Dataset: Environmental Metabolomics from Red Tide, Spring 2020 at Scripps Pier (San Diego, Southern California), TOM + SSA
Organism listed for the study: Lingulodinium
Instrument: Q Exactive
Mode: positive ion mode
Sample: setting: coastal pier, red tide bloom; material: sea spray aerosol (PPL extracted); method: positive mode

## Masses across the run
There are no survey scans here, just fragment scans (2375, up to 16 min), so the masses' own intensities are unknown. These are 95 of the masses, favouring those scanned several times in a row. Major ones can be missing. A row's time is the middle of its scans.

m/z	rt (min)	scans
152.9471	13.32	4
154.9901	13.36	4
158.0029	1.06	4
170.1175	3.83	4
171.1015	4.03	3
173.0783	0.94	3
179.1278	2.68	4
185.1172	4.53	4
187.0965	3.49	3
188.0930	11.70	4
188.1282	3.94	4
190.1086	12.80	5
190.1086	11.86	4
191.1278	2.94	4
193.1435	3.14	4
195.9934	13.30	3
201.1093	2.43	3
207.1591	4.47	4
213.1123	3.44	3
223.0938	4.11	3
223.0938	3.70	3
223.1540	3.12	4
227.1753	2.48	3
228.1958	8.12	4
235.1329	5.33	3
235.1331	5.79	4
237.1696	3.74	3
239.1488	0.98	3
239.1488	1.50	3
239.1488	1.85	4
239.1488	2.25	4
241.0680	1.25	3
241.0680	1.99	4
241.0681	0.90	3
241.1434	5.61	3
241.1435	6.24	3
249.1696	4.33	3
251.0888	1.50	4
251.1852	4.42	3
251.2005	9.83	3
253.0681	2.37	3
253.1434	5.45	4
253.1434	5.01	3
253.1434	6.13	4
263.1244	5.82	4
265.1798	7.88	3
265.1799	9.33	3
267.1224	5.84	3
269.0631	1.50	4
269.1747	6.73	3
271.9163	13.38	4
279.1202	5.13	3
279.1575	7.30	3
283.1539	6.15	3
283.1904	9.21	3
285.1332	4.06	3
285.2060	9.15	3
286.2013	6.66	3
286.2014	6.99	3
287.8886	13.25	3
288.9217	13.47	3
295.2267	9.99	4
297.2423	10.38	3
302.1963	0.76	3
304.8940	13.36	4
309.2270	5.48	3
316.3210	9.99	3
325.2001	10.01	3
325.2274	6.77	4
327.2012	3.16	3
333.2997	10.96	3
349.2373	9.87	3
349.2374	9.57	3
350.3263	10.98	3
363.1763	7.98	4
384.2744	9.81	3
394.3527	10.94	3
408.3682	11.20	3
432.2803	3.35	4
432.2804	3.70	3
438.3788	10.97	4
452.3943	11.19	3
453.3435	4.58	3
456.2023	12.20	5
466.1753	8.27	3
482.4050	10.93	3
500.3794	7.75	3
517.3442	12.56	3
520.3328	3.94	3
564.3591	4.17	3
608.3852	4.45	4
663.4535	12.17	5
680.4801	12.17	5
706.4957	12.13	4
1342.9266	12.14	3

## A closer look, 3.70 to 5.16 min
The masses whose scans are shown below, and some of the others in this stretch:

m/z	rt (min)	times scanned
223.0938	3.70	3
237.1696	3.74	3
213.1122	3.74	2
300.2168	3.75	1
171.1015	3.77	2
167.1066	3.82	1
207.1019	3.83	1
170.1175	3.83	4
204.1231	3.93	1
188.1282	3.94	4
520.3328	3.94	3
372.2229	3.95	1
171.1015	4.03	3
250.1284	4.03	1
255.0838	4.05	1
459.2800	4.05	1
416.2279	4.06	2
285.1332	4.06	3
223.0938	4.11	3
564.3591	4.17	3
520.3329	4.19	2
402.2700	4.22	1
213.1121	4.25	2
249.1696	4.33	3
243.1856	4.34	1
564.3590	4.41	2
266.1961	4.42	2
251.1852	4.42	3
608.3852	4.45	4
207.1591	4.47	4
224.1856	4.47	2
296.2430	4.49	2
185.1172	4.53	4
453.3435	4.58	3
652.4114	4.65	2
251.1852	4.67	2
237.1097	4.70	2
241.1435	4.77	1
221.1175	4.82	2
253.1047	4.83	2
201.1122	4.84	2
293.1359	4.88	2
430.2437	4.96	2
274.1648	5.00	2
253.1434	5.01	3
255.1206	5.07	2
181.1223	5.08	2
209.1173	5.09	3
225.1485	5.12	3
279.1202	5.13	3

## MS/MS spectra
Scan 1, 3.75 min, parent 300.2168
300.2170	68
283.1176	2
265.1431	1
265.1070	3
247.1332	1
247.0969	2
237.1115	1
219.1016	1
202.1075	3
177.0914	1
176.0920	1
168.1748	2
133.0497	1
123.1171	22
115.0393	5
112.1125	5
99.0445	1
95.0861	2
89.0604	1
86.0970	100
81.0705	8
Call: Likely formula C16H29NO4 ([M+H]+, ion C16H30NO4+).
Assigned peaks: 300.2170 = precursor; 123.1171 = C9H15+; 115.0393 = C5H7O3+; 112.1125 = C7H14N+; 86.0970 = C5H12N+; 81.0705 = C6H9+
Candidates for C16H29NO4 [M+H]+, with the chance of each: CCN1C(C)(C)CC(OC(=O)CCC(=O)OC)CC1(C)C, p=0.31; CCN1C(C)(C)CC(OC(=O)CCCC(=O)O)CC1(C)C (in silico), p=0.10; other, p=0.59

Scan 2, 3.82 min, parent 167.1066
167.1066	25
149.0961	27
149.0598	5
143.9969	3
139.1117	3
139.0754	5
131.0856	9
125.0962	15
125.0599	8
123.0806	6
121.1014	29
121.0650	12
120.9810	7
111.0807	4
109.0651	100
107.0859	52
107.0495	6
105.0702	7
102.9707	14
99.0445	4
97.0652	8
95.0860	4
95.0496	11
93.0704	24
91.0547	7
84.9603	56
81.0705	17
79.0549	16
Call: Composition C10H15O2+; not identified further.
Assigned peaks: 167.1066 = precursor; 149.0961 = C10H13O+; 139.0754 = C8H11O2+; 131.0856 = C10H11+; 125.0962 = C8H13O+; 125.0599 = C7H9O2+; 121.0650 = C8H9O+; 111.0807 = C7H11O+; 109.0651 = C7H9O+; 107.0859 = C8H11+; 107.0495 = C7H7O+; 105.0702 = C8H9+; 99.0445 = C5H7O2+; 97.0652 = C6H9O+; 95.0860 = C7H11+; 95.0496 = C6H7O+; 93.0704 = C7H9+; 91.0547 = C7H7+; 81.0705 = C6H9+; 79.0549 = C6H7+

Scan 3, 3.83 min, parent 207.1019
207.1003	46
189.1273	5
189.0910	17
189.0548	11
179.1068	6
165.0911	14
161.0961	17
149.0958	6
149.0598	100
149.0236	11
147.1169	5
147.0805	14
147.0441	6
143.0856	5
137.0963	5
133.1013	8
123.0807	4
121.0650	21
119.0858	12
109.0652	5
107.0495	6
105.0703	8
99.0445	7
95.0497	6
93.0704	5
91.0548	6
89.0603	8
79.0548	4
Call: Composition C12H15O3+; not identified further.
Assigned peaks: 207.1003 = precursor; 189.0910 = C12H13O2+; 179.1068 = C11H15O2+; 165.0911 = C10H13O2+; 161.0961 = C11H13O+; 149.0958 = C10H13O+; 149.0598 = C9H9O2+; 149.0236 = C8H5O3+; 147.0805 = C10H11O+; 147.0441 = C9H7O2+; 143.0856 = C11H11+; 121.0650 = C8H9O+; 119.0858 = C9H11+; 109.0652 = C7H9O+; 107.0495 = C7H7O+; 105.0703 = C8H9+; 99.0445 = C5H7O2+; 95.0497 = C6H7O+; 93.0704 = C7H9+; 91.0548 = C7H7+; 79.0548 = C6H7+

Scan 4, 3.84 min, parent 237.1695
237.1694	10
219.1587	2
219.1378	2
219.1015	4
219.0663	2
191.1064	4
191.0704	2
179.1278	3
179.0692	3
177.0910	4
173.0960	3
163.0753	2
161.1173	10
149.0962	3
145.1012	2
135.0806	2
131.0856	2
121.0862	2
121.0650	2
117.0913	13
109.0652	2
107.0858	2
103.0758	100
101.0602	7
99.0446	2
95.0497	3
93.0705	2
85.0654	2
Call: Likely formula C11H24O5 ([M+H]+, ion C11H25O5+).
Assigned peaks: 237.1694 = precursor; 161.1173 = C8H17O3+; 117.0913 = C6H13O2+; 103.0758 = C5H11O2+; 101.0602 = C5H9O2+

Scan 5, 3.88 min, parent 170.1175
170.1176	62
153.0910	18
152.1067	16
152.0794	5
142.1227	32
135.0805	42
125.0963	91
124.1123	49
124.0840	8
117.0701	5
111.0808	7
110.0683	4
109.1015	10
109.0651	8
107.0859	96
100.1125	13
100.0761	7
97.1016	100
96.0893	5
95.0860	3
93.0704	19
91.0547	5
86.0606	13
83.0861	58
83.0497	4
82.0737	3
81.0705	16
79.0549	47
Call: Composition C9H16NO2+; not identified further.
Assigned peaks: 170.1176 = precursor; 153.0910 = C9H13O2+; 152.1067 = C9H14NO+; 142.1227 = C8H16NO+; 125.0963 = C8H13O+; 124.1123 = C8H14N+; 117.0701 = C9H9+; 111.0808 = C7H11O+; 109.1015 = C8H13+; 109.0651 = C7H9O+; 107.0859 = C8H11+; 100.1125 = C6H14N+; 100.0761 = C5H10NO+; 97.1016 = C7H13+; 93.0704 = C7H9+; 91.0547 = C7H7+; 86.0606 = C4H8NO+; 83.0861 = C6H11+; 83.0497 = C5H7O+; 81.0705 = C6H9+; 79.0549 = C6H7+

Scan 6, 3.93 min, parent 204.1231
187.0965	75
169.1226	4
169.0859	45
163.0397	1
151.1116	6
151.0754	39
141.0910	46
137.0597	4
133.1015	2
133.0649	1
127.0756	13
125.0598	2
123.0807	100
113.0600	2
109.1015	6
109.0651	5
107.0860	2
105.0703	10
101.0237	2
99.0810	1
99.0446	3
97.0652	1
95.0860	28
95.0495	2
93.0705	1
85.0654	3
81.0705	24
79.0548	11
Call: Likely formula C9H14O4 ([M+NH4]+, ion C9H18NO4+).
Assigned peaks: 187.0965 = C9H15O4+; 169.0859 = C9H13O3+; 151.0754 = C9H11O2+; 141.0910 = C8H13O2+; 127.0756 = C7H11O2+; 109.1015 = C8H13+; 109.0651 = C7H9O+; 105.0703 = C8H9+; 95.0860 = C7H11+; 81.0705 = C6H9+; 79.0548 = C6H7+

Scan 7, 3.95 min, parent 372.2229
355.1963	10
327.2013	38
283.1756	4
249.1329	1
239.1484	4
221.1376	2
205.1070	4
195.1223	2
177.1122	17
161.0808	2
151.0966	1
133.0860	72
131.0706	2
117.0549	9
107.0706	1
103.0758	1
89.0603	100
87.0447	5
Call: Likely formula C15H30O9 ([M+NH4]+, ion C15H34NO9+). Class: Carboxylic acids and derivatives.
Assigned peaks: 355.1963 = C15H31O9+; 327.2013 = C14H31O8+; 283.1756 = C12H27O7+; 177.1122 = C8H17O4+; 117.0549 = C5H9O3+; 89.0603 = C4H9O2+; 87.0447 = C4H7O2+
Candidates for C15H30O9 [M+NH4]+, with the chance of each: O=C(O)CCOCCOCCOCCOCCOCCOCCO, p=0.43; COC(=O)COCCOCCOCCOCCOCCOCCO, p=0.09; other, p=0.48

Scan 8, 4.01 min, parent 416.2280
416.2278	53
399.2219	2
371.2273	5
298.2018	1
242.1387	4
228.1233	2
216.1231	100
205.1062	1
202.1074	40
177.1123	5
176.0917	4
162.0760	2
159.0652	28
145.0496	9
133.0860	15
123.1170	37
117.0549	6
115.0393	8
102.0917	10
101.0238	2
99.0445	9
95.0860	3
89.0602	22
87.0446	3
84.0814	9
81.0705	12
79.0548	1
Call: Likely formula C20H33NO8 ([M+H]+, ion C20H34NO8+).
Assigned peaks: 416.2278 = precursor; 216.1231 = C10H18NO4+; 202.1074 = C9H16NO4+; 177.1123 = C8H17O4+; 176.0917 = C7H14NO4+; 159.0652 = C7H11O4+; 145.0496 = C6H9O4+; 123.1170 = C9H15+; 117.0549 = C5H9O3+; 115.0393 = C5H7O3+; 102.0917 = C5H12NO+; 99.0445 = C5H7O2+; 89.0602 = C4H9O2+; 84.0814 = C5H10N+; 81.0705 = C6H9+

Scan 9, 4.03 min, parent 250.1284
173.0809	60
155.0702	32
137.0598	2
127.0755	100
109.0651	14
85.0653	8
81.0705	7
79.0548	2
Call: Likely formula C10H16O6 ([M+NH4]+, ion C10H20NO6+). Class: Carboxylic acids and derivatives.
Assigned peaks: 173.0809 = C8H13O4+; 155.0702 = C8H11O3+; 127.0755 = C7H11O2+; 109.0651 = C7H9O+; 85.0653 = C5H9O+; 81.0705 = C6H9+
Candidates for C10H16O6 [M+NH4]+, with the chance of each: 4-acetyloxyoctanedioic acid, CC(=O)OC(CCCC(=O)O)CCC(=O)O, p=0.10; other, p=0.90

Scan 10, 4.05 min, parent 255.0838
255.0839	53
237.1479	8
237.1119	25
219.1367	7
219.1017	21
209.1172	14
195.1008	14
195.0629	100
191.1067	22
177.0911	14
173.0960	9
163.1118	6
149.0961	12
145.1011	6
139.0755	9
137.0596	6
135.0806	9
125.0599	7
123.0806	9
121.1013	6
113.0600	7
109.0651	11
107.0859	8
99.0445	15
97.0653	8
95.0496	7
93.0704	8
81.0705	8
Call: Comes out with scan 9, and together they fit one molecule, C10H16O6, as [M+NH4]+ there and [M+Na]+ here. So this ion is probably C10H16NaO6+.
Assigned peaks: 255.0839 = precursor; 195.0629 = C8H12NaO4+; 139.0755 = C8H11O2+; 137.0596 = C8H9O2+; 125.0599 = C7H9O2+; 113.0600 = C6H9O2+; 109.0651 = C7H9O+; 107.0859 = C8H11+; 99.0445 = C5H7O2+; 97.0653 = C6H9O+; 95.0496 = C6H7O+; 93.0704 = C7H9+; 81.0705 = C6H9+

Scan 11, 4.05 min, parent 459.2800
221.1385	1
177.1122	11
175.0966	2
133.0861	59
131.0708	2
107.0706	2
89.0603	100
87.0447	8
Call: decaethylene glycol, OCCOCCOCCOCCOCCOCCOCCOCCOCCOCCO; C20H42O11, [M+H]+. No standard was run. Class: Organooxygen compounds.
Assigned peaks: 177.1122 = C8H17O4+ from *CCOCCOCCOCCO; 89.0603 = C4H9O2+ from *CCOCCO; 87.0447 = C4H7O2+
Candidates for C20H42O11 [M+H]+, with the chance of each: decaethylene glycol, OCCOCCOCCOCCOCCOCCOCCOCCOCCOCCO, p=0.92; other, p=0.08

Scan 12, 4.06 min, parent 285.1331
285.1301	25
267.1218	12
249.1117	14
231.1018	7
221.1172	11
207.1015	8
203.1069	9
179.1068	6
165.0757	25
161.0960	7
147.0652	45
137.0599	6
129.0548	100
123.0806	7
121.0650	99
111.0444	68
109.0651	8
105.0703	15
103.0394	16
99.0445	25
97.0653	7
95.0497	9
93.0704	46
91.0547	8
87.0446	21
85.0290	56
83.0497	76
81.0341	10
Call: Likely formula C14H20O6 ([M+H]+, ion C14H21O6+).
Assigned peaks: 231.1018 = C14H15O3+; 221.1172 = C13H17O3+; 207.1015 = C12H15O3+; 203.1069 = C13H15O2+; 179.1068 = C11H15O2+; 165.0757 = C6H13O5+; 161.0960 = C11H13O+; 147.0652 = C6H11O4+; 137.0599 = C8H9O2+; 129.0548 = C6H9O3+; 121.0650 = C8H9O+; 111.0444 = C6H7O2+; 109.0651 = C7H9O+; 105.0703 = C8H9+; 103.0394 = C4H7O3+; 99.0445 = C5H7O2+; 97.0653 = C6H9O+; 95.0497 = C6H7O+; 93.0704 = C7H9+; 91.0547 = C7H7+; 87.0446 = C4H7O2+; 85.0290 = C4H5O2+; 83.0497 = C5H7O+; 81.0341 = C5H5O+

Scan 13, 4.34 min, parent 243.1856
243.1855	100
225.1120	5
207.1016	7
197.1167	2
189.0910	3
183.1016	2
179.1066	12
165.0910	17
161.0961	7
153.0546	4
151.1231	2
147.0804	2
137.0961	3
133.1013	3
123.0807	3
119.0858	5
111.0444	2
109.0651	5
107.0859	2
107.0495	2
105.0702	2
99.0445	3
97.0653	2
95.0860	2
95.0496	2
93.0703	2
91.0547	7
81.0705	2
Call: By mass alone: 151.1231 C9H15N2+, 119.0858 C9H11+, 107.0859 C8H11+, 105.0702 C8H9+, 95.0860 C7H11+, 93.0703 C7H9+, 91.0547 C7H7+, 81.0705 C6H9+. Possible markers: 91.0547 (benzyl or tropylium). No confident formula. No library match.

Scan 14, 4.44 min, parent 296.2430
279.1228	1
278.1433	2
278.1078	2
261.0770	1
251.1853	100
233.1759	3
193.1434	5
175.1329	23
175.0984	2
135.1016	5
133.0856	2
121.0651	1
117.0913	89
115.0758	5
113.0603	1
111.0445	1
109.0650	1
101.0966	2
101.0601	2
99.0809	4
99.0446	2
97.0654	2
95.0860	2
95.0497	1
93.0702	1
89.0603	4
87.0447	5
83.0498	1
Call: [M+NH4]+ of C14H30O5; best candidate, uncertain: CCOCC(C)OCC(C)OCC(C)OCC(C)O. Class: Organooxygen compounds.
Assigned peaks: 251.1853 = C12H27O5+; 193.1434 = C9H21O4+; 135.1016 = C6H15O3+; 117.0913 = C6H13O2+; 115.0758 = C6H11O2+; 99.0809 = C6H11O+; 87.0447 = C4H7O2+
Candidates for C14H30O5 [M+NH4]+, with the chance of each: CCOCC(C)OCC(C)OCC(C)OCC(C)O, p=0.62; 2-[2-[2-(2-ethoxypropoxy)propoxy]propoxy]propan-1-ol, CCOC(C)COC(C)COC(C)COC(C)CO, p=0.06; other, p=0.32

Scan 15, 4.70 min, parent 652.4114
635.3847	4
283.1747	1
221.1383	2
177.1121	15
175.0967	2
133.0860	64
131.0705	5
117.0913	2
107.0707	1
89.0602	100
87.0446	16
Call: [M+NH4]+ of C28H58O15. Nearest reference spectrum HO-PEG14-OH, C(CO)OCCOCCOCCOCCOCCOCCOCCOCCOCCOCCOCCOCCOCCO; the fit is partial, so an isomer is as likely.
Assigned peaks: 221.1383 = C10H21O5+; 177.1121 = C8H17O4+; 175.0967 = C8H15O4+; 131.0705 = C6H11O3+; 117.0913 = C6H13O2+; 89.0602 = C4H9O2+; 87.0446 = C4H7O2+

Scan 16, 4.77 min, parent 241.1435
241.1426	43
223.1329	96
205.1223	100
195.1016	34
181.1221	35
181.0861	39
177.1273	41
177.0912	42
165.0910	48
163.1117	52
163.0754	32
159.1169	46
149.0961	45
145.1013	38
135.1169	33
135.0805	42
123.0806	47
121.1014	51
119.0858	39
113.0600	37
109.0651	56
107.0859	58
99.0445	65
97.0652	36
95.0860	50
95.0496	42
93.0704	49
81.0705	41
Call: Composition C13H21O4+; not identified further.
Assigned peaks: 241.1426 = precursor; 223.1329 = C13H19O3+; 205.1223 = C13H17O2+; 195.1016 = C11H15O3+; 181.1221 = C11H17O2+; 181.0861 = C10H13O3+; 177.1273 = C12H17O+; 177.0912 = C11H13O2+; 165.0910 = C10H13O2+; 163.1117 = C11H15O+; 163.0754 = C10H11O2+; 159.1169 = C12H15+; 149.0961 = C10H13O+; 145.1013 = C11H13+; 135.1169 = C10H15+; 119.0858 = C9H11+; 113.0600 = C6H9O2+; 109.0651 = C7H9O+; 107.0859 = C8H11+; 99.0445 = C5H7O2+; 97.0652 = C6H9O+; 95.0860 = C7H11+; 95.0496 = C6H7O+; 93.0704 = C7H9+; 81.0705 = C6H9+
Candidates for C13H20O4 [M+H]+, with the chance of each: tridecane-2,5,8,11-tetrone, CCC(=O)CCC(=O)CCC(=O)CCC(C)=O, p=0.10; tridecane-2,5,8,12-tetrone, CC(=O)CCCC(=O)CCC(=O)CCC(C)=O, p=0.06; tridecane-2,5,9,12-tetrone, CC(=O)CCC(=O)CCCC(=O)CCC(C)=O, p=0.06; other, p=0.78

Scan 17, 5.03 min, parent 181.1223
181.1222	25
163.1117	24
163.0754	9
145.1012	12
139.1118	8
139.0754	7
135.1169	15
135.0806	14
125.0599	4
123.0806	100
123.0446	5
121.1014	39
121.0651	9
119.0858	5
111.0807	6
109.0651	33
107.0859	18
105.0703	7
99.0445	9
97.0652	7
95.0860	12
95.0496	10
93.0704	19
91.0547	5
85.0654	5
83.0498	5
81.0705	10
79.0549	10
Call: Composition C11H17O2+; not identified further.
Assigned peaks: 181.1222 = precursor; 163.1117 = C11H15O+; 145.1012 = C11H13+; 139.1118 = C9H15O+; 139.0754 = C8H11O2+; 135.1169 = C10H15+; 125.0599 = C7H9O2+; 123.0446 = C7H7O2+; 121.0651 = C8H9O+; 119.0858 = C9H11+; 111.0807 = C7H11O+; 109.0651 = C7H9O+; 107.0859 = C8H11+; 105.0703 = C8H9+; 99.0445 = C5H7O2+; 97.0652 = C6H9O+; 95.0860 = C7H11+; 95.0496 = C6H7O+; 93.0704 = C7H9+; 91.0547 = C7H7+; 85.0654 = C5H9O+; 83.0498 = C5H7O+; 81.0705 = C6H9+; 79.0549 = C6H7+

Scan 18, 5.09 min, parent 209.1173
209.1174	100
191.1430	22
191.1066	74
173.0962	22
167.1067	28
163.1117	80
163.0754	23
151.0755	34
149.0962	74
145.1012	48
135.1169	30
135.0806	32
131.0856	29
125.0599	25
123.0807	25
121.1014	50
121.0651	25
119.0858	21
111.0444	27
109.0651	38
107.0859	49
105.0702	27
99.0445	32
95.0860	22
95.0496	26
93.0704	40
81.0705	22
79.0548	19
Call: Composition C12H17O3+; not identified further.
Assigned peaks: 209.1174 = precursor; 191.1066 = C12H15O2+; 173.0962 = C12H13O+; 167.1067 = C10H15O2+; 163.1117 = C11H15O+; 163.0754 = C10H11O2+; 151.0755 = C9H11O2+; 149.0962 = C10H13O+; 145.1012 = C11H13+; 135.1169 = C10H15+; 131.0856 = C10H11+; 125.0599 = C7H9O2+; 121.0651 = C8H9O+; 119.0858 = C9H11+; 111.0444 = C6H7O2+; 109.0651 = C7H9O+; 107.0859 = C8H11+; 105.0702 = C8H9+; 99.0445 = C5H7O2+; 95.0860 = C7H11+; 95.0496 = C6H7O+; 93.0704 = C7H9+; 81.0705 = C6H9+; 79.0548 = C6H7+

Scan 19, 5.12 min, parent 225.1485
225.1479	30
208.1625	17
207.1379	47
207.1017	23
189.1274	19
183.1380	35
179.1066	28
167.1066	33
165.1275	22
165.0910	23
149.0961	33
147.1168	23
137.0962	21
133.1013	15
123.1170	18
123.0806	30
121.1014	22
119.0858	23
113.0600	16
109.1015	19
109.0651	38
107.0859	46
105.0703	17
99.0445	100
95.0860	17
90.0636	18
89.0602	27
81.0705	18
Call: Composition C13H21O3+; not identified further.
Assigned peaks: 225.1479 = precursor; 207.1379 = C13H19O2+; 189.1274 = C13H17O+; 183.1380 = C11H19O2+; 179.1066 = C11H15O2+; 167.1066 = C10H15O2+; 165.1275 = C11H17O+; 165.0910 = C10H13O2+; 149.0961 = C10H13O+; 147.1168 = C11H15+; 123.1170 = C9H15+; 119.0858 = C9H11+; 113.0600 = C6H9O2+; 109.1015 = C8H13+; 109.0651 = C7H9O+; 107.0859 = C8H11+; 105.0703 = C8H9+; 99.0445 = C5H7O2+; 95.0860 = C7H11+; 81.0705 = C6H9+

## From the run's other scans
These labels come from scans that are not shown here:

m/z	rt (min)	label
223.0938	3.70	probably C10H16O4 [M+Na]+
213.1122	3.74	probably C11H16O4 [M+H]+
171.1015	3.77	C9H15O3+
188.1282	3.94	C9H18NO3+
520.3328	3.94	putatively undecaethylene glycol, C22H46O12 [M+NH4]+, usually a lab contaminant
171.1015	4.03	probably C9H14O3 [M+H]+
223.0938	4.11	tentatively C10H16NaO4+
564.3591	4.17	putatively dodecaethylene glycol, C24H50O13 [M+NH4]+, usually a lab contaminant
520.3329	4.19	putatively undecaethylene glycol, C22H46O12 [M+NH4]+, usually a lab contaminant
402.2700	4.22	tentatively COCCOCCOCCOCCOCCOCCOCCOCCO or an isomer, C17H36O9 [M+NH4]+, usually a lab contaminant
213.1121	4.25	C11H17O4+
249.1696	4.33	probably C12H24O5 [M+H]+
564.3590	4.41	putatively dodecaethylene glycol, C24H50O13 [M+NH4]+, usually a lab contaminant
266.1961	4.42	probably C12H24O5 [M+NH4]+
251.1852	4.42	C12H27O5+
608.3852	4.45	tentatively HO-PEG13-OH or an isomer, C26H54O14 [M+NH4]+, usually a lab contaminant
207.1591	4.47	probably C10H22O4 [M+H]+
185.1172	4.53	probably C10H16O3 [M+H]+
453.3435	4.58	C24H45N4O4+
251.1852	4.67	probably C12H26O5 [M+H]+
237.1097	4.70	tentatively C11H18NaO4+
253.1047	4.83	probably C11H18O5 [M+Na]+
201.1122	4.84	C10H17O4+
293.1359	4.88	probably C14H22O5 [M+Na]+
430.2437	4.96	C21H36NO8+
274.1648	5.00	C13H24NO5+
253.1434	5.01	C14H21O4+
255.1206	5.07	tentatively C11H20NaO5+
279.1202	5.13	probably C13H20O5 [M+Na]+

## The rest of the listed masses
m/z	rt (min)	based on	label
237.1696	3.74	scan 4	probably C11H24O5 [M+H]+
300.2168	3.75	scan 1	probably C16H29NO4 [M+H]+
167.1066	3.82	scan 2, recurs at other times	C10H15O2+ (perhaps background, or a peak's tail)
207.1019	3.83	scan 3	C12H15O3+
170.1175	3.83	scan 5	C9H16NO2+
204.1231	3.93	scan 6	probably C9H14O4 [M+NH4]+
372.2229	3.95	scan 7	probably C15H30O9 [M+NH4]+, in a PEG-type series, so probably a contaminant
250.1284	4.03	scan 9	probably C10H16O6 [M+NH4]+
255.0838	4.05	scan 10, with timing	probably [M+Na]+ of the molecule that gives 250.1284 (C10H16O6)
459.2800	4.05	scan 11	decaethylene glycol, C20H42O11 [M+H]+, usually a lab contaminant
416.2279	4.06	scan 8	probably C20H33NO8 [M+H]+
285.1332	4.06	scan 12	probably C14H20O6 [M+H]+
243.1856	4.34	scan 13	unknown
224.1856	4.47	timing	probably [M+NH4]+ of the molecule that gives 207.1591 (C10H22O4)
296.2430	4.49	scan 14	tentatively CCOCC(C)OCC(C)OCC(C)OCC(C)O, C14H30O5 [M+NH4]+, usually a lab contaminant
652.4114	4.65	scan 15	tentatively HO-PEG14-OH or an isomer, C28H58O15 [M+NH4]+, usually a lab contaminant
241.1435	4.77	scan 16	C13H21O4+
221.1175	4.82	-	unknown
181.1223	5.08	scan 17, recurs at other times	C11H17O2+ (perhaps background, or a peak's tail)
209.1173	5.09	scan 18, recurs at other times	C12H17O3+ (perhaps background, or a peak's tail)
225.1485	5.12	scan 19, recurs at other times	C13H21O3+ (perhaps background, or a peak's tail)

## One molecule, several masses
- At 4.03 min, 2 masses probably come from one molecule, C10H16O6: 250.1284 [M+NH4]+ and 255.0838 [M+Na]+.
- At 4.47 min, 2 masses probably come from one molecule, C10H22O4: 207.1591 [M+H]+ and 224.1856 [M+NH4]+.